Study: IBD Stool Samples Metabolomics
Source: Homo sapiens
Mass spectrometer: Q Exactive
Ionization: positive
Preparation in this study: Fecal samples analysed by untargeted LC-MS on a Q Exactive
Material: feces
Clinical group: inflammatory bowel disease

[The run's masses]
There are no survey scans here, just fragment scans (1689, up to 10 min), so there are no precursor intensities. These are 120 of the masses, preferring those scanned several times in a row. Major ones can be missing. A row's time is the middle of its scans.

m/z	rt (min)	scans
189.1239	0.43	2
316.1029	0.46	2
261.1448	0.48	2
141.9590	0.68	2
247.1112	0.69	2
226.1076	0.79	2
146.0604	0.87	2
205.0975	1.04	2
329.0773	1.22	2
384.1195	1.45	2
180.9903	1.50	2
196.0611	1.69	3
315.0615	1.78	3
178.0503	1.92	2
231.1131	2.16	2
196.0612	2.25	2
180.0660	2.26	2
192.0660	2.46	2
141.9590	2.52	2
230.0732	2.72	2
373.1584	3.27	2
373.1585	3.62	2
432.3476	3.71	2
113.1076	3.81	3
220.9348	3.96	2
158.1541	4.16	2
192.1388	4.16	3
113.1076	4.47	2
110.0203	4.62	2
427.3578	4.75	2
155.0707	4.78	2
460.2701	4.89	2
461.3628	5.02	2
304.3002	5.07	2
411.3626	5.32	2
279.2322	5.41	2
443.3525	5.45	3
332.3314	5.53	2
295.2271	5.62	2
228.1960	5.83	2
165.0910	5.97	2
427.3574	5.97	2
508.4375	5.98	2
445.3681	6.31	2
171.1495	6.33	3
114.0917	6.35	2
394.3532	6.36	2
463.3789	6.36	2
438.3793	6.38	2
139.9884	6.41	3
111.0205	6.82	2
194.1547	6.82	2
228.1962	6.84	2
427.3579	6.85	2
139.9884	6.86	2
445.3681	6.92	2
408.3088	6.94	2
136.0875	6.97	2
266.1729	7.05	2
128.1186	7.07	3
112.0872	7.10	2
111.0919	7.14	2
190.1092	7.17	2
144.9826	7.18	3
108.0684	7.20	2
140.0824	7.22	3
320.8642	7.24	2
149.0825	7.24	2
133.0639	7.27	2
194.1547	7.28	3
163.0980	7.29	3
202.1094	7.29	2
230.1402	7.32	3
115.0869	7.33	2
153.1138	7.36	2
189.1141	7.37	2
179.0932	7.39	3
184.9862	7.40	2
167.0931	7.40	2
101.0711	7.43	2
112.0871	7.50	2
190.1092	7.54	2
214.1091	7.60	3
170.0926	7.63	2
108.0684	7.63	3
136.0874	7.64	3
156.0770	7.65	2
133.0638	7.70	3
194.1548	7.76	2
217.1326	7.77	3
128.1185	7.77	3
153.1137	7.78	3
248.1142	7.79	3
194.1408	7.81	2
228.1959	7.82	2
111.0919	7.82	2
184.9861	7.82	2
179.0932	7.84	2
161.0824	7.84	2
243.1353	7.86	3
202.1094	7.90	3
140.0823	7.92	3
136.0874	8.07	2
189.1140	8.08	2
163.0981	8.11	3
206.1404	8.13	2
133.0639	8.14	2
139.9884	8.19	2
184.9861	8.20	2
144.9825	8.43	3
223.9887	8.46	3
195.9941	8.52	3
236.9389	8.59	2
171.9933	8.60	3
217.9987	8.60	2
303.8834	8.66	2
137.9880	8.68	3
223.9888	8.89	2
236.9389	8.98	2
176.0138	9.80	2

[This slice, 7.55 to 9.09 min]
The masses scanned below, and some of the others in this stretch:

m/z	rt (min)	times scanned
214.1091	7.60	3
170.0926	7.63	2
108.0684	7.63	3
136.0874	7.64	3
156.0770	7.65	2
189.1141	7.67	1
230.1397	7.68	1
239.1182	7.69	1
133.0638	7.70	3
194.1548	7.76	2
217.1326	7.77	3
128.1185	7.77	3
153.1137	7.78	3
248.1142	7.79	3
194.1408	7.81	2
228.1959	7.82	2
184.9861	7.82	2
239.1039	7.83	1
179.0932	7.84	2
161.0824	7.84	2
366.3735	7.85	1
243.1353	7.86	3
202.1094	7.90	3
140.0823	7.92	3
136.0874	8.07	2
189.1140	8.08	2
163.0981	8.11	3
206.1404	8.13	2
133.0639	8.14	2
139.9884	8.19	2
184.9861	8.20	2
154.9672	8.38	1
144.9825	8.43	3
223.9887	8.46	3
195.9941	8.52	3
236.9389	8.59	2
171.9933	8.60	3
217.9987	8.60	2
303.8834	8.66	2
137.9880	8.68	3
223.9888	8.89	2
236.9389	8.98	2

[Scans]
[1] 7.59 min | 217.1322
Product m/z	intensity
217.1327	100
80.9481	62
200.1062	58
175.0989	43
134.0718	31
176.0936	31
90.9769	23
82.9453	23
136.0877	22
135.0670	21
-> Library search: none. No formula scored well. Mass differences fit NH3 to 200.1062.

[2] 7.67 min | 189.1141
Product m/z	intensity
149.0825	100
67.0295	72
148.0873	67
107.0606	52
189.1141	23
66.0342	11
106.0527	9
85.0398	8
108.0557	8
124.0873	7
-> Ion formula probably C10H13N4+. This scan alone may not settle the call. Estimated probability 0.73.
Assigned peaks: 66.0342: C4H4N+; 67.0295: C3H3N2+; 107.0606: C6H7N2+ (loss of C4H6N2); 108.0557: C5H6N3+ (loss of C5H7N); 124.0873: C6H10N3+ (loss of C4H3N); 148.0873: C8H10N3+ (loss of C2H3N); 149.0825: C7H9N4+ (loss of C3H4); 189.1141: C10H13N4+ (precursor)

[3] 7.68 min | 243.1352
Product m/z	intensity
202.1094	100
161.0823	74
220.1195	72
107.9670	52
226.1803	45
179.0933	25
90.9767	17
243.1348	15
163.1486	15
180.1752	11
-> Composition C12H15N6+; not identified further. This ion alone may not settle the call. Some main peaks are unassigned, so the spectrum may be mixed.

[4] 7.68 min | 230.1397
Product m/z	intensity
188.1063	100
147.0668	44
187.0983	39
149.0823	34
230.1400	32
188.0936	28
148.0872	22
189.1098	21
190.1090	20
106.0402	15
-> Ion formula probably C12H16N5+. The call may need more than this one scan. Estimated probability 0.59.
Assigned peaks: 106.0402: C5H4N3+; 147.0668: C7H7N4+ (loss of C5H9N); 148.0872: C8H10N3+ (loss of C4H6N2); 149.0823: C7H9N4+ (loss of C5H7N); 187.0983: C10H11N4+ (loss of C2H5N); 188.0936: C9H10N5+ (loss of C3H6); 188.1063: C10H12N4+•; 230.1400: C12H16N5+ (precursor)

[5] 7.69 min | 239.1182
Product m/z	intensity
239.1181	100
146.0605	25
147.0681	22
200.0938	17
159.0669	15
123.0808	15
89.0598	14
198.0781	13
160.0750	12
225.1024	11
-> Ion formula probably C15H15N2O+. This scan alone may not settle the call.

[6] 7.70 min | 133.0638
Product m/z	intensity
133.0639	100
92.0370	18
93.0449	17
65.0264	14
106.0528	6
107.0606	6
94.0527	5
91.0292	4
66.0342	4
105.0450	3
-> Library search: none. No formula scored well. Mass differences fit HCN to 106.0528. Fragments with one fitting formula: 105.0450 C6H5N2+, 93.0449 C5H5N2+, 91.0292 C5H3N2+, 66.0342 C4H4N+.

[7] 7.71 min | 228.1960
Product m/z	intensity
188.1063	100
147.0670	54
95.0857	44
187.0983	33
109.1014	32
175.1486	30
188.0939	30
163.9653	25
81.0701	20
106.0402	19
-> Ion formula probably C13H26NO2+. Some main peaks are unassigned, so the spectrum may be mixed.

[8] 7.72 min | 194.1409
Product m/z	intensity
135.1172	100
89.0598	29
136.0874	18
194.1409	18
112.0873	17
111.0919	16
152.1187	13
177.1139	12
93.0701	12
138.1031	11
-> Ion formula probably C9H16N5+. This ion alone may not settle the call. Estimated probability 0.86.
Assigned peaks: 111.0919: C6H11N2+ (loss of C3H5N3); 112.0873: C5H10N3+ (loss of C4H6N2); 136.0874: C7H10N3+ (loss of C2H6N2); 138.1031: C7H12N3+ (loss of C2H4N2); 152.1187: C8H14N3+ (loss of CH2N2); 194.1409: C9H16N5+ (precursor)

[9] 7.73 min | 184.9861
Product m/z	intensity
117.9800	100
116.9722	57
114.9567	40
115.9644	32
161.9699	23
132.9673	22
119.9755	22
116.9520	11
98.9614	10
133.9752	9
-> Likely inorganic or metal-containing ion. Estimated probability 0.80.

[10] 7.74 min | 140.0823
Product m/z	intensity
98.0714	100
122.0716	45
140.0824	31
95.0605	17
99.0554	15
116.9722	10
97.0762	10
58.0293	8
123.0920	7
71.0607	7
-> C6H10N3O+; most likely C6H9N3O as [M+H]+. No structure assigned. Estimated probability 0.85.
Assigned peaks: 58.0293: C2H4NO+ (loss of C4H6N2); 71.0607: C3H7N2+ (loss of C3H3NO); 95.0605: C5H7N2+ (loss of CH3NO); 97.0762: C5H9N2+ (loss of HNCO); 98.0714: C4H8N3+ (loss of C2H2O); 99.0554: C4H7N2O+ (loss of C2H3N); 122.0716: C6H8N3+ (loss of H2O); 140.0824: C6H10N3O+ (precursor)

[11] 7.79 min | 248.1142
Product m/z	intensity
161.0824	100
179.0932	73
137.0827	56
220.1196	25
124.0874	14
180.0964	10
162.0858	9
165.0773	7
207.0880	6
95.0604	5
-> Ion formula probably C11H14N5O2+. Estimated probability 0.61.
Assigned peaks: 95.0604: C5H7N2+; 124.0874: C6H10N3+; 137.0827: C6H9N4+; 161.0824: C8H9N4+ (loss of C3H5NO2); 165.0773: C7H9N4O+ (loss of C4H5NO); 179.0932: C8H11N4O+ (loss of C3H3NO); 207.0880: C9H11N4O2+ (loss of C2H3N); 220.1196: C10H14N5O+ (loss of CO)

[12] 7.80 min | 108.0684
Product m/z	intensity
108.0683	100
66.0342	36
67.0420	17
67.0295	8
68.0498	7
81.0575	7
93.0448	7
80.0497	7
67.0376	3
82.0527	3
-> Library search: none. No formula scored well. Mass differences fit HCN to 81.0575. Fragments with one fitting formula: 93.0448 C5H5N2+, 80.0497 C5H6N+, 68.0498 C4H6N+, 67.0295 C3H3N2+, 66.0342 C4H4N+.

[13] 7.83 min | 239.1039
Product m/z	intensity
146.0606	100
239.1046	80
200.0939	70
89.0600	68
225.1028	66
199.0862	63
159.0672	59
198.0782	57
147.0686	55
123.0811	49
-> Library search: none. No formula scored well. Fragments with one fitting formula: 159.0672 C8H7N4+, 123.0811 C8H11O+, 89.0600 C4H9O2+.

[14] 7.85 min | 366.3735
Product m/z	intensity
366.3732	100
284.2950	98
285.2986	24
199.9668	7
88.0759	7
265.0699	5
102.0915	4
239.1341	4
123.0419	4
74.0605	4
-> C24H48NO+; most likely C24H47NO as [M+H]+. No structure assigned. This scan alone may not settle the call. Estimated probability 0.91.
Structure candidates for C24H47NO [M+H]+, most likely first: N-cyclohexyloctadecanamide, CCCCCCCCCCCCCCCCCC(=O)NC1CCCCC1: 43%; none of these: 57%
Assigned peaks: 74.0605: C3H8NO+; 88.0759: C4H10NO+; 102.0915: C5H12NO+; 284.2950: C18H38NO+ (loss of C6H10); 366.3732: C24H48NO+ (precursor)

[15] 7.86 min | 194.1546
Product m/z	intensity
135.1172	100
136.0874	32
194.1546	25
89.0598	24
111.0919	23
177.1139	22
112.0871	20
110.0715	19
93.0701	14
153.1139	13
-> Ion formula probably C12H20NO+. The call may need more than this one scan.

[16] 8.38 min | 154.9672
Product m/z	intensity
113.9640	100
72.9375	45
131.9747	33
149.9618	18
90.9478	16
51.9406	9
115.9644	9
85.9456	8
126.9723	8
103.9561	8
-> Likely inorganic or metal-containing ion. Estimated probability 0.80.

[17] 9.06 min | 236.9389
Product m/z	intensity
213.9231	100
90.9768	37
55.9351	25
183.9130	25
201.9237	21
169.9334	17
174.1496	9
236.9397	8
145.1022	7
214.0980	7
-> Likely inorganic or metal-containing ion. Estimated probability 0.80.

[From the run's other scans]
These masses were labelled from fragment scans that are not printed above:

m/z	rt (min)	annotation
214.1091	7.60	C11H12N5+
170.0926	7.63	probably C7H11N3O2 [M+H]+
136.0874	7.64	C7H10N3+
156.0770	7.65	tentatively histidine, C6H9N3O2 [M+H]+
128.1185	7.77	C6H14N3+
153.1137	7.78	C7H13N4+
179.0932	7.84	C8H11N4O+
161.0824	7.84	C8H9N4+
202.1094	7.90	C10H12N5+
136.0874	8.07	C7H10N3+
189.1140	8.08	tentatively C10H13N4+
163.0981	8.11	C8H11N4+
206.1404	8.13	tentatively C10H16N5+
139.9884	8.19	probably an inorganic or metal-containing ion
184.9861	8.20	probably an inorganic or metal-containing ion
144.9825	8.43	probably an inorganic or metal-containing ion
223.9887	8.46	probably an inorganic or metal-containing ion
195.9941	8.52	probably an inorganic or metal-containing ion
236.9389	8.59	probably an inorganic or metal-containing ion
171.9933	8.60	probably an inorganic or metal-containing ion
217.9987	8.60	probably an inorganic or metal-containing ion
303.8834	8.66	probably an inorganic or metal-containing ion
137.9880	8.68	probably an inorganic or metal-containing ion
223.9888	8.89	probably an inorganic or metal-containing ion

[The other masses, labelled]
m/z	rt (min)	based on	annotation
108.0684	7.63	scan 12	unassigned
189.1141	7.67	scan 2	tentatively C10H13N4+
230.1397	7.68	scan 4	tentatively C12H16N5+
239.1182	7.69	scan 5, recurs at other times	tentatively C15H15N2O+ (perhaps background, or a peak's tail)
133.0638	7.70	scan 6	unassigned
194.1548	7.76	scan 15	tentatively C12H20NO+
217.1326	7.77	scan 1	unassigned
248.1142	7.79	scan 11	tentatively C11H14N5O2+
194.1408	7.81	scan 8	tentatively C9H16N5+
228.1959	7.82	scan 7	tentatively C13H26NO2+ (the spectrum may be mixed)
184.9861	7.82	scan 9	probably an inorganic or metal-containing ion
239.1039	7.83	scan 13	unassigned
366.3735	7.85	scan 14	probably C24H47NO [M+H]+
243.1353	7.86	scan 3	probably C12H15N6+ (the spectrum may be mixed)
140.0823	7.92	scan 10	probably C6H9N3O [M+H]+
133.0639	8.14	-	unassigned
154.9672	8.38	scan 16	probably an inorganic or metal-containing ion
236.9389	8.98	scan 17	probably an inorganic or metal-containing ion